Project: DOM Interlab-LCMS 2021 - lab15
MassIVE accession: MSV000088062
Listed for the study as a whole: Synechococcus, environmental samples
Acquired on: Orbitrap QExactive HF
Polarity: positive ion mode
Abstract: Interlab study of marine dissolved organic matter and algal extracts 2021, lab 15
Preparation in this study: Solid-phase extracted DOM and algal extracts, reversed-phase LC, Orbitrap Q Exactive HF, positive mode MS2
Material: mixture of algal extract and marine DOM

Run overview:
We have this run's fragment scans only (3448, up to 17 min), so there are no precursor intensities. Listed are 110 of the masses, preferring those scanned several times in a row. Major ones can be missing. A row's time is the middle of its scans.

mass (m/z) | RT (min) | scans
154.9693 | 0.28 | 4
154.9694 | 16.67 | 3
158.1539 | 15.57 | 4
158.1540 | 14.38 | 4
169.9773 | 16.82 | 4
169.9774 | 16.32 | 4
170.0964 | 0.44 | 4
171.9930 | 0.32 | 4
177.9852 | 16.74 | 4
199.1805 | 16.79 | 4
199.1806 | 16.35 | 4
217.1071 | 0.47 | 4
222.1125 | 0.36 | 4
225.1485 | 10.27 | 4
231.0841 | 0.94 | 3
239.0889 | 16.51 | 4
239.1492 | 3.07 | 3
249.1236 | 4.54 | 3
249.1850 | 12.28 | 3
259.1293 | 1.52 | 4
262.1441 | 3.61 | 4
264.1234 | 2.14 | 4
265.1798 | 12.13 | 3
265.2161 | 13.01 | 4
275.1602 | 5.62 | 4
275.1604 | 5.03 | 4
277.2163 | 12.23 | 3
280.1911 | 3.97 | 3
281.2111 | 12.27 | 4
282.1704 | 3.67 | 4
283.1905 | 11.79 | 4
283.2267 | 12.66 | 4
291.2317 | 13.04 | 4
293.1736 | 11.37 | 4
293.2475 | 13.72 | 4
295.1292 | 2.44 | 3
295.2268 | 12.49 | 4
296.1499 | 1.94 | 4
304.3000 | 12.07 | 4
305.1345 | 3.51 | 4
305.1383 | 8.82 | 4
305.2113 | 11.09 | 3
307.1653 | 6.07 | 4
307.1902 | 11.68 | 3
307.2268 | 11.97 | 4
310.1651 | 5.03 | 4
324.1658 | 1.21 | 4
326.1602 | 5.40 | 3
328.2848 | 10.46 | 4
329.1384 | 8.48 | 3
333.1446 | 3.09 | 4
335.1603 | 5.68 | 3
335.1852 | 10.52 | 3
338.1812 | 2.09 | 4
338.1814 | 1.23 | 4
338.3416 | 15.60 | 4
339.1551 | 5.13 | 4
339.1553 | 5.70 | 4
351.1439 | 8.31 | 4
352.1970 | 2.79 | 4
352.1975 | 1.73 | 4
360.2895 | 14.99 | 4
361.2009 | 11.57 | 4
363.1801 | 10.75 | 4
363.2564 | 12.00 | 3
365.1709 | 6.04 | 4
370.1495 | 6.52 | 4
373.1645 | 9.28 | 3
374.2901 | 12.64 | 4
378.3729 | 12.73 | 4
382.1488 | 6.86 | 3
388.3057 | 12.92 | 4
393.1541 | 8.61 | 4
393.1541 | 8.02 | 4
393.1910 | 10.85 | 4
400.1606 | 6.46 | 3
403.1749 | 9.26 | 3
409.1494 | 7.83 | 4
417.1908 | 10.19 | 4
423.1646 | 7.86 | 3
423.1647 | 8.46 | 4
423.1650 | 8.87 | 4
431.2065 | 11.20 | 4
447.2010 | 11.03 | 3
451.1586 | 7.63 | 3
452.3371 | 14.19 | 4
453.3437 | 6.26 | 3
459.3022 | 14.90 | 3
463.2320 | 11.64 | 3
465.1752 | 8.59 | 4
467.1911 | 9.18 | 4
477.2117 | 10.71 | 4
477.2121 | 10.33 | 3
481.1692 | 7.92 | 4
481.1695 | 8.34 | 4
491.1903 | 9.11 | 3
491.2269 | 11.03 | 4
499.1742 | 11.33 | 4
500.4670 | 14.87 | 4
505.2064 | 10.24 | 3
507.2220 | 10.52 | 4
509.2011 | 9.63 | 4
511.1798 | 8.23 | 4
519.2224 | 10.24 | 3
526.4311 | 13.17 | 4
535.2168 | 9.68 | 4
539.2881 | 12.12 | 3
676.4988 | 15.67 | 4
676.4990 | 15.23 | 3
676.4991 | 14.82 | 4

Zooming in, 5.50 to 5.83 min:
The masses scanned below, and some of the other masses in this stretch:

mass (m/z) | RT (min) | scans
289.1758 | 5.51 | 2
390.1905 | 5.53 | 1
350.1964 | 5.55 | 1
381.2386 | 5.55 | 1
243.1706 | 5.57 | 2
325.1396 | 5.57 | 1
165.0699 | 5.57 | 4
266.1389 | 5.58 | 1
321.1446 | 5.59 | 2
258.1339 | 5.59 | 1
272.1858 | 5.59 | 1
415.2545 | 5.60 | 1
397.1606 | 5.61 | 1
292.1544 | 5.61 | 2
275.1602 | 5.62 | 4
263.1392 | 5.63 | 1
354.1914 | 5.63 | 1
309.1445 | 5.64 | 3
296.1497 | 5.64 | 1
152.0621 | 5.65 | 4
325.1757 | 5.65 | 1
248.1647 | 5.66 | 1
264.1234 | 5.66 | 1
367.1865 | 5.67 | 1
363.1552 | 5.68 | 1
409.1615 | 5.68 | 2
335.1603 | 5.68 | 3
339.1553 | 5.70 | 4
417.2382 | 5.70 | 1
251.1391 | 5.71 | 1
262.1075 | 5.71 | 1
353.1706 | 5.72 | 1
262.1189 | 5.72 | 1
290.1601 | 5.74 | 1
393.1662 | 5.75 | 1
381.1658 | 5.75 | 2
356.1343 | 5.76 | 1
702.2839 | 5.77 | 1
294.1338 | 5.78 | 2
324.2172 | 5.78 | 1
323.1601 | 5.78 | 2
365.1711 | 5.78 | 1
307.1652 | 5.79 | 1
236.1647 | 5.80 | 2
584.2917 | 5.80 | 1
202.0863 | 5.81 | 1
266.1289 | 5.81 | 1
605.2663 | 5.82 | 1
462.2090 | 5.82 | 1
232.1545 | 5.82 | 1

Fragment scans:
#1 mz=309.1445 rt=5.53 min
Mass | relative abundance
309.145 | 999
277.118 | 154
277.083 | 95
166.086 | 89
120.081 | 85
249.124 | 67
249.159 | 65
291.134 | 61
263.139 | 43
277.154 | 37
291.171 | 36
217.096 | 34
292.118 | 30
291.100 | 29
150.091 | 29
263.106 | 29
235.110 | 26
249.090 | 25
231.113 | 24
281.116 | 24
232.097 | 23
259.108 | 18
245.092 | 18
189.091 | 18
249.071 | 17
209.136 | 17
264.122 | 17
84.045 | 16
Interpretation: Likely formula C15H20N2O5 ([M+H]+, ion C15H21N2O5+). Class: Carboxylic acids and derivatives.
Peaks:
84.045 C4H6NO+
120.081 C8H10N+
150.091 C9H12NO+
166.086 C9H12NO2+
189.091 C12H13O2+
231.113 C13H15N2O2+ (C2H6O3 lost)
232.097 C13H14NO3+ (C2H7NO2 lost)
245.092 C13H13N2O3+
249.124 C13H17N2O3+ (C2H4O2 lost)
259.108 C14H15N2O3+
263.139 C14H19N2O3+ (CH2O2 lost)
264.122 C14H18NO4+ (CH3NO lost)
277.118 C14H17N2O4+ (CH4O lost)
291.134 C15H19N2O4+ (H2O lost)
292.118 C15H18NO5+ (NH3 lost)
309.145 C15H21N2O5+ (precursor)

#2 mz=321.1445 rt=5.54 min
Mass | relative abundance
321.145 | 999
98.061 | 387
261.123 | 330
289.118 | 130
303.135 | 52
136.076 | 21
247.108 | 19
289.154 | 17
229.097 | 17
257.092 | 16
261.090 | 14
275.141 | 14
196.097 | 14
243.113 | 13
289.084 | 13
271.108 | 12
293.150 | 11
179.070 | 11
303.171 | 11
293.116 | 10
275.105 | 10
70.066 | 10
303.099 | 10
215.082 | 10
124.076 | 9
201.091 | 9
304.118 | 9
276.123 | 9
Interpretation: The ion is C16H21N2O5+.
Peaks:
98.061 C5H8NO+
136.076 C8H10NO+
229.097 C13H13N2O2+ (C3H8O3 lost)
247.108 C13H15N2O3+ (C3H6O2 lost)
257.092 C14H13N2O3+
261.123 C14H17N2O3+ (C2H4O2 lost)
289.118 C15H17N2O4+ (CH4O lost)
303.135 C16H19N2O4+ (H2O lost)
321.145 C16H21N2O5+ (precursor)

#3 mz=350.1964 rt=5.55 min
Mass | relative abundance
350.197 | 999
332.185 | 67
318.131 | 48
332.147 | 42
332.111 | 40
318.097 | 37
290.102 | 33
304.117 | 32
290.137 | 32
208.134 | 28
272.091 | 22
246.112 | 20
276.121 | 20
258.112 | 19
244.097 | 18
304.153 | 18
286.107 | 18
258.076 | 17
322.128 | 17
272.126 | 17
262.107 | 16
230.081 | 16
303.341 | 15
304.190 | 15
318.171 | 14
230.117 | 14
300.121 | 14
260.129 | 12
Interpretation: Ion formula probably C19H28NO5+.

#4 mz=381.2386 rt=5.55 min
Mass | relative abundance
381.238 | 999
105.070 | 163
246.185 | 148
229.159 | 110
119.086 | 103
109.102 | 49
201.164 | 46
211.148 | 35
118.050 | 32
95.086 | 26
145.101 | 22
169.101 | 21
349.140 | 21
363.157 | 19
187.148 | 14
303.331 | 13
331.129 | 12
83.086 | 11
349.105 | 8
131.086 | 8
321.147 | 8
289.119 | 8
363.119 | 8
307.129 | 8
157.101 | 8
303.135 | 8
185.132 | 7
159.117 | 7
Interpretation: Formula only (level 4): C20H32N2O5, [M+H]+.
Peaks:
83.086 C6H11+
95.086 C7H11+
105.070 C8H9+
109.102 C8H13+
118.050 C4H8NO3+
119.086 C9H11+
131.086 C10H11+
145.101 C11H13+
157.101 C12H13+
159.117 C12H15+
169.101 C13H13+
185.132 C14H17+
187.148 C14H19+
201.164 C15H21+
229.159 C16H21O+
246.185 C16H24NO+
381.238 C20H33N2O5+ (precursor)

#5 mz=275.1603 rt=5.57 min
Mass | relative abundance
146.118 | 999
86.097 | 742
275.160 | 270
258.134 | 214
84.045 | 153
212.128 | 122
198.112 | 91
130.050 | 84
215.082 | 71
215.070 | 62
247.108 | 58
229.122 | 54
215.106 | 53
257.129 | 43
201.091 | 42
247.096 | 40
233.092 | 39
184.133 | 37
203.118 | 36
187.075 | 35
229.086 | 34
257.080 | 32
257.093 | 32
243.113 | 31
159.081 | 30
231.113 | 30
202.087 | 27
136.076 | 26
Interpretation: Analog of gamma-Glutamylleucine (CC(C)CC(NC(=O)CCC(N)C(=O)O)C(=O)O); mass difference +14.0157, +CH2. Likely C12H22N2O5, observed as [M+H]+. The link is tentative.
Peaks:
84.045 C4H6NO+
86.097 C5H12N+
130.050 C5H8NO3+
146.118 C7H16NO2+
184.133 C10H18NO2+ (C2H5NO3 lost)
198.112 C10H16NO3+ (C2H7NO2 lost)
212.128 C11H18NO3+ (CH5NO2 lost)
258.134 C12H20NO5+ (NH3 lost)
275.160 C12H23N2O5+ (precursor)

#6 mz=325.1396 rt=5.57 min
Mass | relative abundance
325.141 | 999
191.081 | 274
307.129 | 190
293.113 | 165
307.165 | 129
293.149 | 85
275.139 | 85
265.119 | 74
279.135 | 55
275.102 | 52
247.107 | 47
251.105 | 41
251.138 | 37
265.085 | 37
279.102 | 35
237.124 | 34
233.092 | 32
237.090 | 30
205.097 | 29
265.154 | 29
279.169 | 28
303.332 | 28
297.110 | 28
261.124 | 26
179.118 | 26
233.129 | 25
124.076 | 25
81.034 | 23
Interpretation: Likely formula C15H20N2O6 ([M+H]+, ion C15H21N2O6+).
Candidates for C15H20N2O6 [M+H]+, with the chance of each:
Quinoxalinedione + 2Methyl +, Cc1cc2[nH]c(=O)c(=O)n(CC(O)C(O)C(O)CO)c2cc1C: 50%
Cc1cc2[nH]c(=O)c(=O)[nH]c2c(CC(O)C(O)C(O)CO)c1C: 3%
not listed: 47%
Peaks:
81.034 C5H5O+
124.076 C7H10NO+
179.118 C10H15N2O+
191.081 C10H11N2O2+
205.097 C11H13N2O2+
233.129 C13H17N2O2+ (C2H4O4 lost)
237.124 C12H17N2O3+ (C3H4O3 lost)
247.107 C13H15N2O3+ (C2H6O3 lost)
261.124 C14H17N2O3+ (CH2O2 + H2O lost)
265.119 C13H17N2O4+ (C2H4O2 lost)
275.102 C14H15N2O4+
279.135 C14H19N2O4+ (CH2O2 lost)
293.113 C14H17N2O5+ (CH4O lost)
307.129 C15H19N2O5+ (H2O lost)
325.141 C15H21N2O6+ (precursor)

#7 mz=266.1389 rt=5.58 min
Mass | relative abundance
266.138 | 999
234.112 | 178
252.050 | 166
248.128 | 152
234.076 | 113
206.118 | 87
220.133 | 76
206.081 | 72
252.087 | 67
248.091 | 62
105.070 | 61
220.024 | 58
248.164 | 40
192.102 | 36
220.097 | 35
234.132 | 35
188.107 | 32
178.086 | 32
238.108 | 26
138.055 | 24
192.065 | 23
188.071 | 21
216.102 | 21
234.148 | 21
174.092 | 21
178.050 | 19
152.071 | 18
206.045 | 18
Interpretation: The ion is C14H20NO4+.
Peaks:
105.070 C8H9+
138.055 C7H8NO2+
152.071 C8H10NO2+
174.092 C11H12NO+ (C3H8O3 lost)
178.050 C9H8NO3+ (C5H12O lost)
178.086 C10H12NO2+ (C4H8O2 lost)
188.071 C11H10NO2+
188.107 C12H14NO+ (C2H6O3 lost)
192.065 C10H10NO3+ (C4H10O lost)
192.102 C11H14NO2+ (C3H6O2 lost)
206.081 C11H12NO3+ (C3H8O lost)
206.118 C12H16NO2+ (C2H4O2 lost)
216.102 C13H14NO2+
220.097 C12H14NO3+ (C2H6O lost)
220.133 C13H18NO2+ (CH2O2 lost)
234.112 C13H16NO3+ (CH4O lost)
238.108 C12H16NO4+ (C2H4 lost)
248.128 C14H18NO3+ (H2O lost)
266.138 C14H20NO4+ (precursor)

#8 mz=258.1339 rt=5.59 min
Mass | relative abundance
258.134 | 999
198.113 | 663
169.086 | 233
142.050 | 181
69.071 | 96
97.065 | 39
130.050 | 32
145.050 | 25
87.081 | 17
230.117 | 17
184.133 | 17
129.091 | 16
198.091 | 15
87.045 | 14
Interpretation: Comes out with scan 5, and together they fit one molecule, C12H22N2O5, as [M+H]+ there and [M+H-NH3]+ here. So this ion is probably C12H20NO5+.
Peaks:
69.071 C5H9+
97.065 C6H9O+
130.050 C5H8NO3+
142.050 C6H8NO3+
169.086 C9H13O3+ (C3H7NO2 lost)
198.113 C10H16NO3+ (C2H4O2 lost)
258.134 C12H20NO5+ (precursor)

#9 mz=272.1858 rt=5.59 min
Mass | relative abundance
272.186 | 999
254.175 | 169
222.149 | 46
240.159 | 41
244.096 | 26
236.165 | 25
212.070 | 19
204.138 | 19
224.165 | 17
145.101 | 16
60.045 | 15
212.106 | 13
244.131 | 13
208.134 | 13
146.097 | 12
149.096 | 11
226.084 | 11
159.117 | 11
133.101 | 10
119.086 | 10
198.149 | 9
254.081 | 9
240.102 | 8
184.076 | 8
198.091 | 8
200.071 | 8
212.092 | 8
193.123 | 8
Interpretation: The ion is C14H26NO4+.
Peaks:
60.045 C2H6NO+
119.086 C9H11+
133.101 C10H13+
145.101 C11H13+
146.097 C10H12N+
149.096 C10H13O+
159.117 C12H15+
193.123 C12H17O2+
198.149 C11H20NO2+ (C3H6O2 lost)
204.138 C13H18NO+
208.134 C12H18NO2+
222.149 C13H20NO2+
224.165 C13H22NO2+ (CH4O2 lost)
236.165 C14H22NO2+ (2 H2O lost)
240.159 C13H22NO3+ (CH4O lost)
254.175 C14H24NO3+ (H2O lost)
272.186 C14H26NO4+ (precursor)

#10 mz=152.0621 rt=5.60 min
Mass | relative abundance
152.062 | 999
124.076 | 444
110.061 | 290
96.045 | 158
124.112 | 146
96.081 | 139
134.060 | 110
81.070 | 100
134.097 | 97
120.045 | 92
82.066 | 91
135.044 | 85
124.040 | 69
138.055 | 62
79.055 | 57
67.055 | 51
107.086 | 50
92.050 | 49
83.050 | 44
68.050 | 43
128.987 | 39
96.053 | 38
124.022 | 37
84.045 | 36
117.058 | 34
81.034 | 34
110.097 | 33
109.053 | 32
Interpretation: No confident formula. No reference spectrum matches.

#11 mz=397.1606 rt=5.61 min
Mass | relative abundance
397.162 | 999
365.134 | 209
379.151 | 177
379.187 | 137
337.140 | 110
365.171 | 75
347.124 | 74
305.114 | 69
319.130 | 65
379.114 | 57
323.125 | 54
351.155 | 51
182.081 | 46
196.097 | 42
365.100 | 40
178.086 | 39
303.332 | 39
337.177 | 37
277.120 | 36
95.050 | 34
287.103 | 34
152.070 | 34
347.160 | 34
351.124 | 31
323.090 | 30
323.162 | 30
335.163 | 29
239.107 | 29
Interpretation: Ion formula probably C18H25N2O8+.
Peaks:
95.050 C6H7O+
152.070 C8H10NO2+
178.086 C10H12NO2+
182.081 C9H12NO3+
196.097 C10H14NO3+
239.107 C16H15O2+
277.120 C14H17N2O4+
287.103 C15H15N2O4+
305.114 C15H17N2O5+ (C3H8O3 lost)
319.130 C16H19N2O5+ (C2H6O3 lost)
323.125 C15H19N2O6+ (C3H6O2 lost)
337.140 C16H21N2O6+ (C2H4O2 lost)
347.124 C17H19N2O6+
351.155 C17H23N2O6+ (CH2O2 lost)
365.134 C17H21N2O7+ (CH4O lost)
379.151 C18H23N2O7+ (H2O lost)
397.162 C18H25N2O8+ (precursor)

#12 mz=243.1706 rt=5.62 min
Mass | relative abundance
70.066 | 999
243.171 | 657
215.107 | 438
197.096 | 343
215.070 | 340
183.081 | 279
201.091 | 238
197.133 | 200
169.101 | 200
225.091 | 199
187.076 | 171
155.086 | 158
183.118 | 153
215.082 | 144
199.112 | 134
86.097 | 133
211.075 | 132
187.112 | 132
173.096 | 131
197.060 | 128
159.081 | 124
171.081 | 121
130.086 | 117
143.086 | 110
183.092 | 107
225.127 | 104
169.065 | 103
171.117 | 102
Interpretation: Likely formula C12H22N2O3 ([M+H]+, ion C12H23N2O3+).

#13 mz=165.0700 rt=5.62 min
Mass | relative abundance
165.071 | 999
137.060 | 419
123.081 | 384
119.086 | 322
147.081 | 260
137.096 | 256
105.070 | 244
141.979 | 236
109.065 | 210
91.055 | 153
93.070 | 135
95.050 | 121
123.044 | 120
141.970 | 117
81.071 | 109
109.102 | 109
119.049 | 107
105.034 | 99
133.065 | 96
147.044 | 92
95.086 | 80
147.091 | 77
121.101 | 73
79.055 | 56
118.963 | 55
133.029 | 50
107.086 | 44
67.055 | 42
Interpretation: Low-mass fragments fit 91.055 C7H7+. Often a marker: 91.055 (benzyl or tropylium); isomers are possible. No confident formula. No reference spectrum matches.

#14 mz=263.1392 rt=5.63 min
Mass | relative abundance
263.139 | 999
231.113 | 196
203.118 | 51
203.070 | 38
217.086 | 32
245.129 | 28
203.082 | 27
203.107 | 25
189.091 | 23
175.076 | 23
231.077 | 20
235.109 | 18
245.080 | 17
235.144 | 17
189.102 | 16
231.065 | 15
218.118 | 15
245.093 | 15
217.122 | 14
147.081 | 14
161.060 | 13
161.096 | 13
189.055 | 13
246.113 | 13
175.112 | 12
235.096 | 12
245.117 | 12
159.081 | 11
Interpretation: The ion is C14H19N2O3+.
Peaks:
147.081 C10H11O+
159.081 C11H11O+
161.060 C10H9O2+
161.096 C11H13O+
175.076 C11H11O2+ (C3H8N2O lost)
175.112 C12H15O+ (C2H4N2O2 lost)
189.055 C11H9O3+ (C3H10N2 lost)
189.091 C12H13O2+ (C2H6N2O lost)
189.102 C11H13N2O+ (C3H6O2 lost)
203.070 C12H11O3+ (C2H8N2 lost)
203.082 C11H11N2O2+ (C3H8O lost)
203.107 C13H15O2+ (CH4N2O lost)
203.118 C12H15N2O+ (C2H4O2 lost)
217.086 C13H13O3+ (CH6N2 lost)
218.118 C13H16NO2+ (CH3NO lost)
231.113 C13H15N2O2+ (CH4O lost)
235.144 C13H19N2O2+ (CO lost)
245.129 C14H17N2O2+ (H2O lost)
246.113 C14H16NO3+ (NH3 lost)
263.139 C14H19N2O3+ (precursor)

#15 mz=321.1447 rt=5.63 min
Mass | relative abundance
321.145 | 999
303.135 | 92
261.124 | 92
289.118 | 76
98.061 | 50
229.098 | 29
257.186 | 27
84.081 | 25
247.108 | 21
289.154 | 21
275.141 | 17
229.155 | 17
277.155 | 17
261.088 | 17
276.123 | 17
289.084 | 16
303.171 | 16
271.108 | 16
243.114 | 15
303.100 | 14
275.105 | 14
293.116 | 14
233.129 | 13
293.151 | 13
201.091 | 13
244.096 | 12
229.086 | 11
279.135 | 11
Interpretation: The ion is C16H21N2O5+.
Peaks:
84.081 C5H10N+
98.061 C5H8NO+
201.091 C13H13O2+
229.086 C14H13O3+ (C2H8N2O2 lost)
229.098 C13H13N2O2+ (C3H8O3 lost)
233.129 C13H17N2O2+ (C3H4O3 lost)
243.114 C14H15N2O2+ (C2H6O3 lost)
247.108 C13H15N2O3+ (C3H6O2 lost)
261.088 C13H13N2O4+ (C3H8O lost)
261.124 C14H17N2O3+ (C2H4O2 lost)
271.108 C15H15N2O3+
276.123 C15H18NO4+ (CH3NO lost)
277.155 C15H21N2O3+ (CO2 lost)
279.135 C14H19N2O4+ (C2H2O lost)
289.118 C15H17N2O4+ (CH4O lost)
293.151 C15H21N2O4+ (CO lost)
303.135 C16H19N2O4+ (H2O lost)
321.145 C16H21N2O5+ (precursor)

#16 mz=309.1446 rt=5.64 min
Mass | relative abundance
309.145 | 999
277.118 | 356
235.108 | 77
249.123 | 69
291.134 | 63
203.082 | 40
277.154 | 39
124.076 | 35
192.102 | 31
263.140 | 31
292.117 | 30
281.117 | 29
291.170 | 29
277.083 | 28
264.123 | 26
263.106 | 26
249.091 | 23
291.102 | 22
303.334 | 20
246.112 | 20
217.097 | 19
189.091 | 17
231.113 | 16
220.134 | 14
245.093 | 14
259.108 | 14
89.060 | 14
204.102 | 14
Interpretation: Likely formula C15H20N2O5 ([M+H]+, ion C15H21N2O5+).
Peaks:
124.076 C7H10NO+
189.091 C12H13O2+
192.102 C11H14NO2+
203.082 C11H11N2O2+
217.097 C12H13N2O2+ (C3H8O3 lost)
220.134 C13H18NO2+ (C2H3NO3 lost)
231.113 C13H15N2O2+ (C2H6O3 lost)
235.108 C12H15N2O3+ (C3H6O2 lost)
246.112 C14H16NO3+ (CH5NO2 lost)
249.123 C13H17N2O3+ (C2H4O2 lost)
263.140 C14H19N2O3+ (CH2O2 lost)
264.123 C14H18NO4+ (CH3NO lost)
277.118 C14H17N2O4+ (CH4O lost)
291.134 C15H19N2O4+ (H2O lost)
292.117 C15H18NO5+ (NH3 lost)
309.145 C15H21N2O5+ (precursor)

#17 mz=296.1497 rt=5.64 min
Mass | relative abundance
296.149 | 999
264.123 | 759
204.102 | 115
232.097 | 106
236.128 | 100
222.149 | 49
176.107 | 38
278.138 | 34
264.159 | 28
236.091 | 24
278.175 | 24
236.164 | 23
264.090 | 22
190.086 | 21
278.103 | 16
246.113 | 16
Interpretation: Likely formula C15H21NO5 ([M+H]+, ion C15H22NO5+).
Peaks:
176.107 C11H14NO+
204.102 C12H14NO2+ (C3H8O3 lost)
222.149 C13H20NO2+ (C2H2O3 lost)
232.097 C13H14NO3+
236.128 C13H18NO3+ (C2H4O2 lost)
264.123 C14H18NO4+ (CH4O lost)
278.138 C15H20NO4+ (H2O lost)
296.149 C15H22NO5+ (precursor)

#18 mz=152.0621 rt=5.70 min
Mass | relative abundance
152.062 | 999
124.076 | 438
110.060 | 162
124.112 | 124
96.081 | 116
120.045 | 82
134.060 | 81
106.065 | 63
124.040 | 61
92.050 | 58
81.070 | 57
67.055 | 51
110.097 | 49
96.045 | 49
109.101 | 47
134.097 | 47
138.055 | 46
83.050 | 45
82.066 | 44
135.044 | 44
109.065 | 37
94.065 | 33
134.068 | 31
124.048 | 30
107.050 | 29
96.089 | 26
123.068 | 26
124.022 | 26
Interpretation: No confident formula. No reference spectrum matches.

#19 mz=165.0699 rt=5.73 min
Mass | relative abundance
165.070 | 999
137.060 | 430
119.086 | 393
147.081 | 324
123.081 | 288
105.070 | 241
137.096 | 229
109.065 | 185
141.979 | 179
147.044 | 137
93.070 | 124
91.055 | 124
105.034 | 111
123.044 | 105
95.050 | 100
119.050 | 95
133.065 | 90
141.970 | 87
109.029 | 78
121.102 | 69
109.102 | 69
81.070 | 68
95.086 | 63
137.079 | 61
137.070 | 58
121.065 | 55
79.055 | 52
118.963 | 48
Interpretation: Low-mass fragments fit 91.055 C7H7+. Often a marker: 91.055 (benzyl or tropylium); isomers are possible. No confident formula. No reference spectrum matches.

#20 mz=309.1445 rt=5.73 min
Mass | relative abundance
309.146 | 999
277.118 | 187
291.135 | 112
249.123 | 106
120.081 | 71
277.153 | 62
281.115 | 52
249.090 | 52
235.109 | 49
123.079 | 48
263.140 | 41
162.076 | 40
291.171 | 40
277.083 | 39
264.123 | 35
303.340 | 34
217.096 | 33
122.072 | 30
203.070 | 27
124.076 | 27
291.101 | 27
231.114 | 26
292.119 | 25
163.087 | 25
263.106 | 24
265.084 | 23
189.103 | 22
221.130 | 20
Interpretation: Likely formula C15H20N2O5 ([M+H]+, ion C15H21N2O5+).
Peaks:
120.081 C8H10N+
124.076 C7H10NO+
162.076 C6H12NO4+
163.087 C9H11N2O+
189.103 C11H13N2O+
203.070 C12H11O3+
221.130 C12H17N2O2+ (C3H4O3 lost)
231.114 C13H15N2O2+ (C2H6O3 lost)
235.109 C12H15N2O3+ (C3H6O2 lost)
249.123 C13H17N2O3+ (C2H4O2 lost)
263.140 C14H19N2O3+ (CH2O2 lost)
264.123 C14H18NO4+ (CH3NO lost)
277.118 C14H17N2O4+ (CH4O lost)
291.135 C15H19N2O4+ (H2O lost)
292.119 C15H18NO5+ (NH3 lost)
309.146 C15H21N2O5+ (precursor)

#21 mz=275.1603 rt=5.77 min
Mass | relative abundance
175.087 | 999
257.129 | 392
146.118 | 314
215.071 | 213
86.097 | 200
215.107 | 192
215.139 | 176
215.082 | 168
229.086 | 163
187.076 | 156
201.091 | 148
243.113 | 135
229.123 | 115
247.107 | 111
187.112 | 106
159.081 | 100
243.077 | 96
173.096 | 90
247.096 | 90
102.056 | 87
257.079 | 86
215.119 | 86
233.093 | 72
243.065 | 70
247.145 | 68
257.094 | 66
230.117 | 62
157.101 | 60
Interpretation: Ion formula probably C12H23N2O5+.

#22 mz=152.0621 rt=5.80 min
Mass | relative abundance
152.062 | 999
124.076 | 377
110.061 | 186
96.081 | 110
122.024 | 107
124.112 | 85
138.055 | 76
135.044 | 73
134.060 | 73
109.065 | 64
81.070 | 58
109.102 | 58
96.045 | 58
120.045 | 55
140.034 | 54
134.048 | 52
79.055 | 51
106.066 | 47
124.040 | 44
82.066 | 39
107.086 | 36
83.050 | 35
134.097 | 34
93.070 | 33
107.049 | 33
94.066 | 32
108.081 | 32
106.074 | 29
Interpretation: No confident formula. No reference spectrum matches.

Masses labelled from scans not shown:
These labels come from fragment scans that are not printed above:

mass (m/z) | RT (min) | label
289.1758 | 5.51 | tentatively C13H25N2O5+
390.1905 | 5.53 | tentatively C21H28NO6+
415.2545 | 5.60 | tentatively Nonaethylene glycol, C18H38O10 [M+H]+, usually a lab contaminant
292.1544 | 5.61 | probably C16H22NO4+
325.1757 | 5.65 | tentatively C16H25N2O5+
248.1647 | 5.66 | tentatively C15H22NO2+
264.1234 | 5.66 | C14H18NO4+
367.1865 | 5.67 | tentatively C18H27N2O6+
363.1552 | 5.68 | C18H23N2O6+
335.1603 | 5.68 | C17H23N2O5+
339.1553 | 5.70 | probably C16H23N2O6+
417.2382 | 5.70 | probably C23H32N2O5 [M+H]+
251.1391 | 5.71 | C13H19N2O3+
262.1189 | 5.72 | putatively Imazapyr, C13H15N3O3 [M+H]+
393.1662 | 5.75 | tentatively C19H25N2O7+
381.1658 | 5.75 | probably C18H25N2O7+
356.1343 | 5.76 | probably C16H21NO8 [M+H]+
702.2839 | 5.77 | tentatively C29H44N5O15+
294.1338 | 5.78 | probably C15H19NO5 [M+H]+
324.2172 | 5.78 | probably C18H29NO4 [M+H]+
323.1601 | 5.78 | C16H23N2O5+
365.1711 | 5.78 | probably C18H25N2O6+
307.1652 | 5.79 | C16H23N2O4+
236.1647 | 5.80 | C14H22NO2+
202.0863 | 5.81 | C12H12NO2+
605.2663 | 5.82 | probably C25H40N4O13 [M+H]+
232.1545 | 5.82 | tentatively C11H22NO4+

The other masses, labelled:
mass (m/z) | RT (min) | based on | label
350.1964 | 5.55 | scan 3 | tentatively C19H28NO5+
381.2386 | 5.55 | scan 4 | probably C20H32N2O5 [M+H]+
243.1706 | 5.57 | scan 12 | probably C12H22N2O3 [M+H]+
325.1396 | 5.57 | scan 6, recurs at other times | probably C15H20N2O6 [M+H]+ (perhaps background, or a peak's tail)
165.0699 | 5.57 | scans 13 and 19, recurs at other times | no label (perhaps background, or a peak's tail)
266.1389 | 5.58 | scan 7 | C14H20NO4+
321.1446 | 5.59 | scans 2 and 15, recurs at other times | C16H21N2O5+ (perhaps background, or a peak's tail)
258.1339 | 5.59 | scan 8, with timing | probably [M+H-NH3]+ of the molecule that gives 275.1602 (C12H22N2O5)
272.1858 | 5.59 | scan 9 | C14H26NO4+
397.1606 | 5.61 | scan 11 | tentatively C18H25N2O8+
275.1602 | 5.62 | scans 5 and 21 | probably C12H22N2O5 [M+H]+
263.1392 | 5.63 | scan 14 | C14H19N2O3+
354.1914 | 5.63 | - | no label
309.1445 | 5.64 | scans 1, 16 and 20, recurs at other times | probably C15H20N2O5 [M+H]+ (perhaps background, or a peak's tail)
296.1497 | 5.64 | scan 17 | probably C15H21NO5 [M+H]+
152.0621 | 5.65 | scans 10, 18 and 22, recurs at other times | no label (perhaps background, or a peak's tail)
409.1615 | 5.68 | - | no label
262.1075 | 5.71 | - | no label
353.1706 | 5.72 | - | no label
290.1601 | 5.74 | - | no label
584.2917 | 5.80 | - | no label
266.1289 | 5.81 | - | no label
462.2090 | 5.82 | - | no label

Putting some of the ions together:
- At 5.62 min, 2 masses probably come from one molecule, C12H22N2O5: 275.1602 [M+H]+ and 258.1339 [M+H-NH3]+.